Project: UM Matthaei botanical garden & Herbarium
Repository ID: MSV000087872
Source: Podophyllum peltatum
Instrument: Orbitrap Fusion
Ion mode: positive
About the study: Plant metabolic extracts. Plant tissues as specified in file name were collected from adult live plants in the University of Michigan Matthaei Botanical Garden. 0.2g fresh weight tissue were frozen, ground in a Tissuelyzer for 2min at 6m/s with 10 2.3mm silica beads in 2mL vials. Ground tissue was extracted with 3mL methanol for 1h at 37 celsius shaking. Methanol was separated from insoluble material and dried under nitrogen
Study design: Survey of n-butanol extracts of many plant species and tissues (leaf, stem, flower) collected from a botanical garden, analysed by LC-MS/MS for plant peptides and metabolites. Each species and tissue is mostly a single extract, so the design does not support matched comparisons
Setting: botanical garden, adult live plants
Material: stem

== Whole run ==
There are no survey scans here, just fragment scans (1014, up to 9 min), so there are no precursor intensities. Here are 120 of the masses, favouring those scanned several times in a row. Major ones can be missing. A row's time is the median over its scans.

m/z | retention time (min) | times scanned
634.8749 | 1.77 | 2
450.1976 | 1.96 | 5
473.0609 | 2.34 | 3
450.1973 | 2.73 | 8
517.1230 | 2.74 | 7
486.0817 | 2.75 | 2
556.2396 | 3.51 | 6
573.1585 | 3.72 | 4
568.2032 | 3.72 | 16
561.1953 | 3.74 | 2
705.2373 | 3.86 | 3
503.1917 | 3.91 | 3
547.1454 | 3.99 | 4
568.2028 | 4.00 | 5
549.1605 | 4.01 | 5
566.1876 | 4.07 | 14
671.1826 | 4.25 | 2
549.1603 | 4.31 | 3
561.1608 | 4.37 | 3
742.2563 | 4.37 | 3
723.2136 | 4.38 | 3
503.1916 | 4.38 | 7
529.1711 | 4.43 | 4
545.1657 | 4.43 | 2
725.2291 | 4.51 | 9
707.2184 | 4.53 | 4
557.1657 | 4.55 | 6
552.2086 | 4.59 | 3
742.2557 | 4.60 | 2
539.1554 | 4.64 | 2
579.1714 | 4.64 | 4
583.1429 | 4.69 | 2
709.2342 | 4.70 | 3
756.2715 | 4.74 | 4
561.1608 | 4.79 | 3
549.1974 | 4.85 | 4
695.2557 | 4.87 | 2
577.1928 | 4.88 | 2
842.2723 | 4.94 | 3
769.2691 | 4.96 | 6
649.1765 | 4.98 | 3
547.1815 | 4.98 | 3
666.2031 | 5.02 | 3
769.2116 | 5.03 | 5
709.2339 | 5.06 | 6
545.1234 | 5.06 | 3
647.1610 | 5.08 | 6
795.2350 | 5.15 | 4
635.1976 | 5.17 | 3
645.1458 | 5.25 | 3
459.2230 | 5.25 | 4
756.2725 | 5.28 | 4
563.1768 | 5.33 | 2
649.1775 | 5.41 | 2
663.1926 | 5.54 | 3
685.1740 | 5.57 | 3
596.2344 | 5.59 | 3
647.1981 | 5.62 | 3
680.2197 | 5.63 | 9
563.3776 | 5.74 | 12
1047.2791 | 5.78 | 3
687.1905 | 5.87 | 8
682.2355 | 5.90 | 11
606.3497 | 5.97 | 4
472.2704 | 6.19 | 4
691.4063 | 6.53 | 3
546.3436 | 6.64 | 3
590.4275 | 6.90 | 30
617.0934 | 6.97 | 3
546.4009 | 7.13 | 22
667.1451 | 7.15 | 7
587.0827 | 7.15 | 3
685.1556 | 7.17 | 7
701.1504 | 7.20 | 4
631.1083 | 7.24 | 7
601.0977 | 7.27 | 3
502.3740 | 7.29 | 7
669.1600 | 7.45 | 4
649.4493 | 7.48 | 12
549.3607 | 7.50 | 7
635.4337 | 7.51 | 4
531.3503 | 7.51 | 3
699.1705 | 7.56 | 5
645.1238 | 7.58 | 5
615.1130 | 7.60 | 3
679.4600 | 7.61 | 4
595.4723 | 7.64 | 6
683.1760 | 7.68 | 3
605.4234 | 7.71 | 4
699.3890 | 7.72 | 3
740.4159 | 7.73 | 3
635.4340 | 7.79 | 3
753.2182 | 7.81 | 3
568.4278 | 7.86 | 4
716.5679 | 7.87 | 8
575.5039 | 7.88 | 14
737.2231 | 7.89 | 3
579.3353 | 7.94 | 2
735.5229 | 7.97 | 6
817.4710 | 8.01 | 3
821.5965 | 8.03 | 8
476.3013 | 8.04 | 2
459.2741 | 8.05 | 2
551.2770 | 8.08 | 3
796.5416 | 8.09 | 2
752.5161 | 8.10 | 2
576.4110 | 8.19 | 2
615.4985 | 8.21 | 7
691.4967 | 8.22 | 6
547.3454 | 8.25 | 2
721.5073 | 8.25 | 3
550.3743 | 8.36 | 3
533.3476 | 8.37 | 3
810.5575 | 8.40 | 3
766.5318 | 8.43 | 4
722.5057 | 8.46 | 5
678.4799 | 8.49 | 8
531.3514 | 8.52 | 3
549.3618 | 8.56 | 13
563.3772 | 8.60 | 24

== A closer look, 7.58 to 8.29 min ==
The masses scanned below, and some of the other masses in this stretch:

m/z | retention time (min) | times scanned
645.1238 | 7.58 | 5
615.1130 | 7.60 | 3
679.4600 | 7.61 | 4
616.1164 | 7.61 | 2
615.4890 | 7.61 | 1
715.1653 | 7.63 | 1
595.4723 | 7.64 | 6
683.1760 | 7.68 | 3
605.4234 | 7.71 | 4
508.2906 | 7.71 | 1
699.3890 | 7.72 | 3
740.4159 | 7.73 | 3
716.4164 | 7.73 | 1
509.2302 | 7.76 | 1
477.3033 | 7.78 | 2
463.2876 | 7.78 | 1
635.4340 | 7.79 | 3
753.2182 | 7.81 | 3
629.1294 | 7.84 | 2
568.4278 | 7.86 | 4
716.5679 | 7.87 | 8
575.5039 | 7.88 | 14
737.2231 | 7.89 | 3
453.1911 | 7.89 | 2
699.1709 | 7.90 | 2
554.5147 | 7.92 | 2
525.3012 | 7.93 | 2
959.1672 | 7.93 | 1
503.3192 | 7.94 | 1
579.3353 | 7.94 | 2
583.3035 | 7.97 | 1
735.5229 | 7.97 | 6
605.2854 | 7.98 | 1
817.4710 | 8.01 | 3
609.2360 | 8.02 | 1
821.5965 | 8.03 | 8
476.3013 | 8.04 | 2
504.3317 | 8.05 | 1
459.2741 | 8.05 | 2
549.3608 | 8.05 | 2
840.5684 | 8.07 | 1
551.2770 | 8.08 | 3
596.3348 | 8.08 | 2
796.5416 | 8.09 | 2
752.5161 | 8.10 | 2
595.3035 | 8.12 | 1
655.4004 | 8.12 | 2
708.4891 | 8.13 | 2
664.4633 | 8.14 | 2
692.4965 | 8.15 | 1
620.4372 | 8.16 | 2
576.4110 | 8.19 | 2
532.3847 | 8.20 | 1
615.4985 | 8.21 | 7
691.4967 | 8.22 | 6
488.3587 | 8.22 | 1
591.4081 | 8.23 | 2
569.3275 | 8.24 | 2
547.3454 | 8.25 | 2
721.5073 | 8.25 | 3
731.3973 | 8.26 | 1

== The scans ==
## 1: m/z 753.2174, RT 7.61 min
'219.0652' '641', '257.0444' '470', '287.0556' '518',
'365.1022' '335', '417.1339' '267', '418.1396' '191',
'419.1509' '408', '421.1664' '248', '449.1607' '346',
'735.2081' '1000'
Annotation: Mass differences fit H2O to 735.2081. Tentative formulas, best first: C41H37O14+ 0.81. The first would be C41H36O14 as [M+H]+. Assuming C41H37O14+: assigned product ions: 735.2081 C41H35O13+, 449.1607 C26H25O7+, 421.1664 C25H25O6+, 419.1509 C25H23O6+, 417.1339 C25H21O6+, 365.1022 C21H17O6+, 287.0556 C15H11O6+, 257.0444 C14H9O5+, 219.0652 C12H11O4+. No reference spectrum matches.

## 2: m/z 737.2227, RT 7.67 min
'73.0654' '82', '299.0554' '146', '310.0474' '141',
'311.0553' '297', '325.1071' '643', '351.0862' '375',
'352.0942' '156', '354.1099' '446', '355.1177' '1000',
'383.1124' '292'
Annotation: Tentative formulas, best first: C41H37O13+ 0.50. The first would be C41H36O13 as [M+H]+. Assuming C41H37O13+: peaks explained: 383.1124 C21H19O7+, 355.1177 C20H19O6+, 351.0862 C20H15O6+, 325.1071 C19H17O5+, 311.0553 C17H11O6+, 299.0554 C16H11O6+, 73.0654 C4H9O+. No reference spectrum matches.

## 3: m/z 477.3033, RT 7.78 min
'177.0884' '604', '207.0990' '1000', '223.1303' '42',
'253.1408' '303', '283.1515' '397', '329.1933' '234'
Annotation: No confident formula. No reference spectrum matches.

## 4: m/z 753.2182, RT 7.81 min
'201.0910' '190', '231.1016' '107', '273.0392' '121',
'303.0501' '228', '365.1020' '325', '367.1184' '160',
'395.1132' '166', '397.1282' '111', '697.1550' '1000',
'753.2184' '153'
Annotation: Mass differences fit C4H8 to 697.1550. Tentative formulas, best first: C41H37O14+ 0.50. The first would be C41H36O14 as [M+H]+. Assuming C41H37O14+: fragments: 697.1550 C37H29O14+, 397.1282 C22H21O7+, 395.1132 C22H19O7+, 367.1184 C21H19O6+, 365.1020 C21H17O6+, 303.0501 C15H11O7+, 273.0392 C14H9O6+, 231.1016 C14H15O3+, 201.0910 C13H13O2+. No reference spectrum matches.

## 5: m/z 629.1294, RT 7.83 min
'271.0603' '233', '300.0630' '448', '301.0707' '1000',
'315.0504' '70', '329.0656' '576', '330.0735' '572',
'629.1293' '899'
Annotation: Tentative formulas, best first: C33H25O13+ 0.58. The first would be C33H24O13 as [M+H]+. Assuming C33H25O13+: peaks explained: 329.0656 C17H13O7+, 315.0504 C16H11O7+, 301.0707 C16H13O6+, 271.0603 C15H11O5+. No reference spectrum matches.

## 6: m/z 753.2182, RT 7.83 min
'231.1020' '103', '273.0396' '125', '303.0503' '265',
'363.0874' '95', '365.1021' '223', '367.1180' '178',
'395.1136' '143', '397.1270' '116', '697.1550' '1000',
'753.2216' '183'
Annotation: Mass differences fit C4H8 to 697.1550. Tentative formulas, best first: C41H37O14+ 0.52. The first would be C41H36O14 as [M+H]+. Assuming C41H37O14+: assigned product ions: 697.1550 C37H29O14+, 397.1270 C22H21O7+, 395.1136 C22H19O7+, 367.1180 C21H19O6+, 365.1021 C21H17O6+, 363.0874 C21H15O6+, 303.0503 C15H11O7+, 273.0396 C14H9O6+, 231.1020 C14H15O3+. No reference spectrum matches.

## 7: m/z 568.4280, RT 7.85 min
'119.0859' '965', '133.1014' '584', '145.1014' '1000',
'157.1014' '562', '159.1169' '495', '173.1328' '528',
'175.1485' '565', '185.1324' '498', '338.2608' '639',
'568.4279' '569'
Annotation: By mass alone: 173.1328 C13H17+, 159.1169 C12H15+, 157.1014 C12H13+, 145.1014 C11H13+, 133.1014 C10H13+, 119.0859 C9H11+. Tentative formulas, best first: C36H59NO2P+ 0.14. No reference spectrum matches.

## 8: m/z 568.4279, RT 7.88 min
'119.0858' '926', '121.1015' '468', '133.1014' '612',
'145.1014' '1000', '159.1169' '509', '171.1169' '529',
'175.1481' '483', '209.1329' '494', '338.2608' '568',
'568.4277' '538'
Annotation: By mass alone: 171.1169 C13H15+, 159.1169 C12H15+, 145.1014 C11H13+, 133.1014 C10H13+, 121.1015 C9H13+, 119.0858 C9H11+. Tentative formulas, best first: C36H59NO2P+ 0.13. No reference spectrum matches.

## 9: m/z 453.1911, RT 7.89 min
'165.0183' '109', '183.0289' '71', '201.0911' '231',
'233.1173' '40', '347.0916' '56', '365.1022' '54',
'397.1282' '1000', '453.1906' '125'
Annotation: Ion formula C26H29O7+; adduct and structure open. (p = 0.94).
Fragment ions: 165.0183 C8H5O4+; 183.0289 C8H7O5+; 201.0911 C13H13O2+; 233.1173 C14H17O3+; 365.1022 C21H17O6+; 397.1282 C22H21O7+; 453.1906 C26H29O7+ precursor

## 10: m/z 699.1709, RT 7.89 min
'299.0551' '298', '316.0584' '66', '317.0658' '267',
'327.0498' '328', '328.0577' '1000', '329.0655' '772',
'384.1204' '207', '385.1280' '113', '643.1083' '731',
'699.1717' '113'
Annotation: Mass differences fit C4H8 to 643.1083. Tentative formulas, best first: C37H31O14+ 0.56; C29H35N2O16S+ 0.08. The first would be C37H30O14 as [M+H]+. Assuming C37H31O14+: peaks explained: 643.1083 C33H23O14+, 385.1280 C21H21O7+, 329.0655 C17H13O7+, 327.0498 C17H11O7+, 317.0658 C16H13O7+, 299.0551 C16H11O6+. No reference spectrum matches.

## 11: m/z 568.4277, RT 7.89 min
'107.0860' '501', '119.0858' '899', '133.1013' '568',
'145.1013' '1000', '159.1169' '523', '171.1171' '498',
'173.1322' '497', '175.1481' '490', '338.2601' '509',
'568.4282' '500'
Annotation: By mass alone: 173.1322 C13H17+, 171.1171 C13H15+, 159.1169 C12H15+, 145.1013 C11H13+, 133.1013 C10H13+, 119.0858 C9H11+, 107.0860 C8H11+. Tentative formulas, best first: C36H59NO2P+ 0.13. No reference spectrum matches.

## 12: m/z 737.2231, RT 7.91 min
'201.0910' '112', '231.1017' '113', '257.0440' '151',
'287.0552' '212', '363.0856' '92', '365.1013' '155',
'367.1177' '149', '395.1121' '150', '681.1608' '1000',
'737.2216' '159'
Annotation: Mass differences fit C4H8 to 681.1608. No confident formula. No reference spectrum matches.

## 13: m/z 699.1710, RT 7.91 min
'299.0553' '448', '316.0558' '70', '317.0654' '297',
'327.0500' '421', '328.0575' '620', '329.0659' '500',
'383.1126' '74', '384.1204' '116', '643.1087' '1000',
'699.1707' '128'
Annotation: Mass differences fit C4H8 to 643.1087. Tentative formulas, best first: C37H31O14+ 0.50; C29H35N2O16S+ 0.45. The first would be C37H30O14 as [M+H]+. Assuming C37H31O14+: fragment formulas: 643.1087 C33H23O14+, 383.1126 C21H19O7+, 329.0659 C17H13O7+, 327.0500 C17H11O7+, 317.0654 C16H13O7+, 299.0553 C16H11O6+. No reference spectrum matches.

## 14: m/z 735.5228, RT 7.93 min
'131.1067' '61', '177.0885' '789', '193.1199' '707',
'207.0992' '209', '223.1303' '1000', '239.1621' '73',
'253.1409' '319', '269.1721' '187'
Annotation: Tentative composition C37H76NaO12+. Another ion of the same compound would help confirm this. (p = 0.71).
Fragment ions: 131.1067 C7H15O2+; 239.1621 C12H24NaO3+; 269.1721 C13H26NaO4+

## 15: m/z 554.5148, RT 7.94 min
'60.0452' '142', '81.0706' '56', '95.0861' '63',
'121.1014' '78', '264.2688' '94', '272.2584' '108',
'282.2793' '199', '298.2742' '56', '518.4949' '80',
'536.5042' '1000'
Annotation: Ion formula C34H68NO4+; adduct and structure open. (p = 1.00). Likely class: Sphingolipids.
Fragment ions: 60.0452 C2H6NO+; 81.0706 C6H9+; 95.0861 C7H11+; 121.1014 C9H13+; 264.2688 C18H34N+; 272.2584 C16H34NO2+; 282.2793 C18H36NO+; 298.2742 C18H36NO2+; 518.4949 C34H64NO2+; 536.5042 C34H66NO3+

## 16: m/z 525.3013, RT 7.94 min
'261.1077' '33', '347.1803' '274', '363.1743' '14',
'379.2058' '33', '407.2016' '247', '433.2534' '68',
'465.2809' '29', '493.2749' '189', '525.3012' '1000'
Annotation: Mass differences fit CH4O to 493.2749, C2H4O2 to 465.2809. No confident formula. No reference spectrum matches.

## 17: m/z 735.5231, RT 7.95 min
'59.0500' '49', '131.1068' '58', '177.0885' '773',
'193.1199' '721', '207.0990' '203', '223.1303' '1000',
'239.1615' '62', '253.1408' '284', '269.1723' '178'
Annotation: Tentative composition C37H76NaO12+. Another ion of the same compound would help confirm this. (p = 0.53).
Fragment ions: 59.0500 C3H7O+; 131.1068 C7H15O2+; 239.1615 C12H24NaO3+; 269.1723 C13H26NaO4+

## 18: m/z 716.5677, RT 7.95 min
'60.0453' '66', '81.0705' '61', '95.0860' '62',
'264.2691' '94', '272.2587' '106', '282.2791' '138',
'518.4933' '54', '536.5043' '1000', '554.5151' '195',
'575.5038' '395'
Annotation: Ion formula C40H78NO9+; adduct and structure open. (p = 0.99). Likely class: Sphingolipids.
Fragment ions: 60.0453 C2H6NO+; 81.0705 C6H9+; 95.0860 C7H11+; 264.2691 C18H34N+; 272.2587 C16H34NO2+; 282.2791 C18H36NO+; 518.4933 C34H64NO2+; 536.5043 C34H66NO3+; 554.5151 C34H68NO4+; 575.5038 C37H67O4+

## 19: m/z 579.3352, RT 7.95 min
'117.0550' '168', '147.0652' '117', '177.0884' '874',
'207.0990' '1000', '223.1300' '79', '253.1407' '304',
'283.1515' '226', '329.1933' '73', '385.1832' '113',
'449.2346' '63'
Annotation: By mass alone: 117.0550 C5H9O3+. No confident formula. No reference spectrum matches.

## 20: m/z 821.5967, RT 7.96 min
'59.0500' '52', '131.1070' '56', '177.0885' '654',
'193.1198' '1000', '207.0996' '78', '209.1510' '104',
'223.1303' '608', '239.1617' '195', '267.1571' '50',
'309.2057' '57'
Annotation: By mass alone: 131.1070 C7H15O2+, 59.0500 C3H7O+. No confident formula. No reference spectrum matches.

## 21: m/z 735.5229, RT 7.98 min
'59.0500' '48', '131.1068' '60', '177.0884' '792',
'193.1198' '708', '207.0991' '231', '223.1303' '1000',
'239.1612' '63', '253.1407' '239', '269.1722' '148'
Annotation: C37H76NaO12+; most likely C37H76O12 as [M+Na]+. No structure assigned. Another ion of the same compound would help confirm this. (p = 0.73).
Fragment ions: 59.0500 C3H7O+; 131.1068 C7H15O2+; 239.1612 C12H24NaO3+; 269.1722 C13H26NaO4+

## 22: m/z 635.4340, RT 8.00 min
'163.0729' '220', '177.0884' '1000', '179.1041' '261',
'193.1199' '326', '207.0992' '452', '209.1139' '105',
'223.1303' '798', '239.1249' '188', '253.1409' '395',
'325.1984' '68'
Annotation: No confident formula. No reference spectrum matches.

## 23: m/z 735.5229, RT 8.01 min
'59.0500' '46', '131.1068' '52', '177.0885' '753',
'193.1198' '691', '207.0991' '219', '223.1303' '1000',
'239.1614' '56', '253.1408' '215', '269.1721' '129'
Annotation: Tentative composition C37H76NaO12+. Another ion of the same compound would help confirm this. (p = 0.74).
Fragment ions: 59.0500 C3H7O+; 131.1068 C7H15O2+; 239.1614 C12H24NaO3+; 269.1721 C13H26NaO4+

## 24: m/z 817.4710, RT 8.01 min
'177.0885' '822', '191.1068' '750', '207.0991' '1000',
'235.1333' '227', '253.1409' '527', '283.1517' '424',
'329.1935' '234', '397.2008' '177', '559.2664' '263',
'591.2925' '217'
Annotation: Ion formula C40H74KO14+; adduct and structure open. Another ion of the same compound would help confirm this. Some main peaks are unassigned, so the spectrum may be mixed.

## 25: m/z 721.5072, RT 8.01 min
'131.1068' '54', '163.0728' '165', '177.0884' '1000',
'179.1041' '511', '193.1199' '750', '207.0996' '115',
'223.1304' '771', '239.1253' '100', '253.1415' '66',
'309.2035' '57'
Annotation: C36H74NaO12+; most likely C36H74O12 as [M+Na]+. No structure assigned. Another ion of the same compound would help confirm this. (p = 0.71).
Fragment ions: 131.1068 C7H15O2+

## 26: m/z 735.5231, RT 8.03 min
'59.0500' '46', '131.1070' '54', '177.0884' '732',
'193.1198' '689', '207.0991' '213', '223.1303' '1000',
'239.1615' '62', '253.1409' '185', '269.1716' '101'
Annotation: Tentative composition C37H76NaO12+. Another ion of the same compound would help confirm this. (p = 0.57).
Fragment ions: 59.0500 C3H7O+; 131.1070 C7H15O2+; 239.1615 C12H24NaO3+; 269.1716 C13H26NaO4+

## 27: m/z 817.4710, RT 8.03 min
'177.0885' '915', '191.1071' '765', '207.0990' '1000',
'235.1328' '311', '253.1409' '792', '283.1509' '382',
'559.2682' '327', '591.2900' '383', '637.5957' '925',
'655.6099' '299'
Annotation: Tentative composition C40H74KO14+. Another ion of the same compound would help confirm this. Some main peaks are unassigned, so the spectrum may be mixed.

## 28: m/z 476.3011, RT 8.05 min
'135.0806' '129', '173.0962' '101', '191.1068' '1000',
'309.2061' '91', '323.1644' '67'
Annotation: [M+NH4]+ of C27H38O6, probably CCCCOCCOCC(O)COc1ccc(C(C)(C)c2ccc(OCC3CO3)cc2)cc1. (p = 0.78). Likely class: Benzene and substituted derivatives.
Fragment ions: 135.0806 C9H11O+; 173.0962 C12H13O+; 191.1068 C12H15O2+ (piece *C(C)(C)c1ccc(OCC2CO2)cc1); 309.2061 C18H29O4+ (piece *C(C)(C)c1ccc(OCC(O)COCCOCCCC)cc1)
Structure candidates for C27H38O6 [M+NH4]+, most likely first: CCCCOCCOCC(O)COc1ccc(C(C)(C)c2ccc(OCC3CO3)cc2)cc1 78%; none of these 22%

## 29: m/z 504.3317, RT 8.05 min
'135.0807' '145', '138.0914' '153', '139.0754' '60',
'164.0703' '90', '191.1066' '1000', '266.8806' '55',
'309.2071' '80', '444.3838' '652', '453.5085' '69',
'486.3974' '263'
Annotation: C29H46NO6+; most likely C29H42O6 as [M+NH4]+. No structure assigned. (p = 0.92). Likely class: Benzene and substituted derivatives.
Fragment ions: 135.0807 C9H11O+; 139.0754 C8H11O2+; 164.0703 C9H10NO2+; 191.1066 C12H15O2+; 309.2071 C18H29O4+

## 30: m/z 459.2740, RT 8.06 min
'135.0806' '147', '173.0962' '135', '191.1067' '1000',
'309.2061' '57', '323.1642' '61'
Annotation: Appears at about the same time as scan 28, and the two masses fit one molecule, C27H38O6, as [M+NH4]+ there and [M+H]+ here. [M+H]+ of C27H38O6, probably CCCCOCCOCC(O)COc1ccc(C(C)(C)c2ccc(OCC3CO3)cc2)cc1. (p = 0.71). Likely class: Benzene and substituted derivatives.
Fragment ions: 135.0806 C9H11O+; 173.0962 C12H13O+; 191.1067 C12H15O2+ (piece *C(C)(C)c1ccc(OCC2CO2)cc1); 309.2061 C18H29O4+ (piece *C(C)(C)c1ccc(OCC(O)COCCOCCCC)cc1)
Structure candidates for C27H38O6 [M+H]+, most likely first: CCCCOCCOCC(O)COc1ccc(C(C)(C)c2ccc(OCC3CO3)cc2)cc1 71%; none of these 29%

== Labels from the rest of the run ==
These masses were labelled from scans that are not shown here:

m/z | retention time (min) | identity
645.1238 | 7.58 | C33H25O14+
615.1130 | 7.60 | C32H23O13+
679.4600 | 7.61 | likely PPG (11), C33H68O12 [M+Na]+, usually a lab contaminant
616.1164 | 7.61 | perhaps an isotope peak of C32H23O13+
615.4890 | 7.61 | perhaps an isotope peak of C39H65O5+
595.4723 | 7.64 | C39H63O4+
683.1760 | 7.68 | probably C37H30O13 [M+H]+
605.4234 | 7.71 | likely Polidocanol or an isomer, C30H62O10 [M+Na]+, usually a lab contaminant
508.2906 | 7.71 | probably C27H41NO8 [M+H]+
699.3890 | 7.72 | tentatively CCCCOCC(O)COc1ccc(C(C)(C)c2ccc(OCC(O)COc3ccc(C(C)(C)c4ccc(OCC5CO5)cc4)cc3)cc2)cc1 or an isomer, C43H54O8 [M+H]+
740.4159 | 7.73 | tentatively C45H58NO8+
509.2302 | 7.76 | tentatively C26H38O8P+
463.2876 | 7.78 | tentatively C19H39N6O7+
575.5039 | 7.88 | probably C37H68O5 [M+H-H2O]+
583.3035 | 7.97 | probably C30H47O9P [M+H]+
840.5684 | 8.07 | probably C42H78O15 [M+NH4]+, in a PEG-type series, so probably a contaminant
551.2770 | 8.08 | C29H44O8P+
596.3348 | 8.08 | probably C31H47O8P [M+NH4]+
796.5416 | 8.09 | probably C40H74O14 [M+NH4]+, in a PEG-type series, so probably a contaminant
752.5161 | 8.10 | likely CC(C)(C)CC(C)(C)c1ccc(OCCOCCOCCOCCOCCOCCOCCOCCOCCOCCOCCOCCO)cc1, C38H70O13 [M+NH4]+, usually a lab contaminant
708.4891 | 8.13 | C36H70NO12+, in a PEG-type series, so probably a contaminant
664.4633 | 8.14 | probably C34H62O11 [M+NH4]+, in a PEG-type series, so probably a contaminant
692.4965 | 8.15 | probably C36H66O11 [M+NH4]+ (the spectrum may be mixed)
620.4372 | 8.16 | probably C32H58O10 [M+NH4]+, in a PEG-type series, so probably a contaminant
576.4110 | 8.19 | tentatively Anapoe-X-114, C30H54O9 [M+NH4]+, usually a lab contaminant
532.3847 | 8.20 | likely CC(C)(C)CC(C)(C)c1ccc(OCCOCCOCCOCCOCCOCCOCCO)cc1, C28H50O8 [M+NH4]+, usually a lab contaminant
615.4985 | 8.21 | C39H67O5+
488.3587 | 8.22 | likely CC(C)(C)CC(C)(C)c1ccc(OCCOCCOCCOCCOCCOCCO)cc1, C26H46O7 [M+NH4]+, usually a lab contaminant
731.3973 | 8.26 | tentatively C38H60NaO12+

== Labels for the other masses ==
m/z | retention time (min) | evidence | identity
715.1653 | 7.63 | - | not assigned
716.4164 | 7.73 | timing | probably [M+NH4]+ of the molecule that gives 699.3890 (C43H54O8)
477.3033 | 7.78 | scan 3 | not assigned
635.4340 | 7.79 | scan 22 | not assigned
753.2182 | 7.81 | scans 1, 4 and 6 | not assigned
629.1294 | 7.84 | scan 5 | not assigned
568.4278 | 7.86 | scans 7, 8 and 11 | not assigned
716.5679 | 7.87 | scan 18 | C40H78NO9+
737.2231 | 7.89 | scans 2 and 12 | not assigned
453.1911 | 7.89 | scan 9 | C26H29O7+
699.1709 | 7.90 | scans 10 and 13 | not assigned
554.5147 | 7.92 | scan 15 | C34H68NO4+
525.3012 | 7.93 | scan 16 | not assigned
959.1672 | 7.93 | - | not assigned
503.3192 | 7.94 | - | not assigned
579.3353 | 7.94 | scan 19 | not assigned
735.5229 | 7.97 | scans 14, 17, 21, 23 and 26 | probably C37H76O12 [M+Na]+
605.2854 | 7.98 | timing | probably [M+Na]+ of the molecule that gives 583.3035 (C30H47O9P)
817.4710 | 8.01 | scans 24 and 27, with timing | probably [M+K]+ of the molecule that gives 796.5416 (C40H74O14), in a PEG-type series, so probably a contaminant
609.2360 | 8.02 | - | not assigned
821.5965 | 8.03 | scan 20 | not assigned
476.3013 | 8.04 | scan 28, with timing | probably [M+NH4]+ of the molecule that gives 459.2741 (C27H38O6), usually a lab contaminant
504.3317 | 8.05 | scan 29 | probably C29H42O6 [M+NH4]+
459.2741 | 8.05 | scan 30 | likely CCCCOCCOCC(O)COc1ccc(C(C)(C)c2ccc(OCC3CO3)cc2)cc1, C27H38O6 [M+H]+, usually a lab contaminant
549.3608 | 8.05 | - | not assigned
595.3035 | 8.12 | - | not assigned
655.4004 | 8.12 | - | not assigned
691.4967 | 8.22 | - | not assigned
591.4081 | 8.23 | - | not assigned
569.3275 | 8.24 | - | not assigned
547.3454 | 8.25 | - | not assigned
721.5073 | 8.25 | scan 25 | probably C36H74O12 [M+Na]+

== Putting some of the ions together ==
- At 7.72 min, 2 masses probably come from one molecule, tentatively CCCCOCC(O)COc1ccc(C(C)(C)c2ccc(OCC(O)COc3ccc(C(C)(C)c4ccc(OCC5CO5)cc4)cc3)cc2)cc1 or an isomer (C43H54O8): 699.3890 [M+H]+ and 716.4164 [M+NH4]+.
- At 7.97 min, 2 masses probably come from one molecule, C30H47O9P: 583.3035 [M+H]+ and 605.2854 [M+Na]+.
- At 8.05 min, 2 masses probably come from one molecule, likely CCCCOCCOCC(O)COc1ccc(C(C)(C)c2ccc(OCC3CO3)cc2)cc1 (C27H38O6), usually a lab contaminant: 459.2741 [M+H]+ and 476.3013 [M+NH4]+.
- At 8.09 min, 2 masses probably come from one molecule, C40H74O14, in a PEG-type series, so probably a contaminant: 796.5416 [M+NH4]+ and 817.4710 [M+K]+.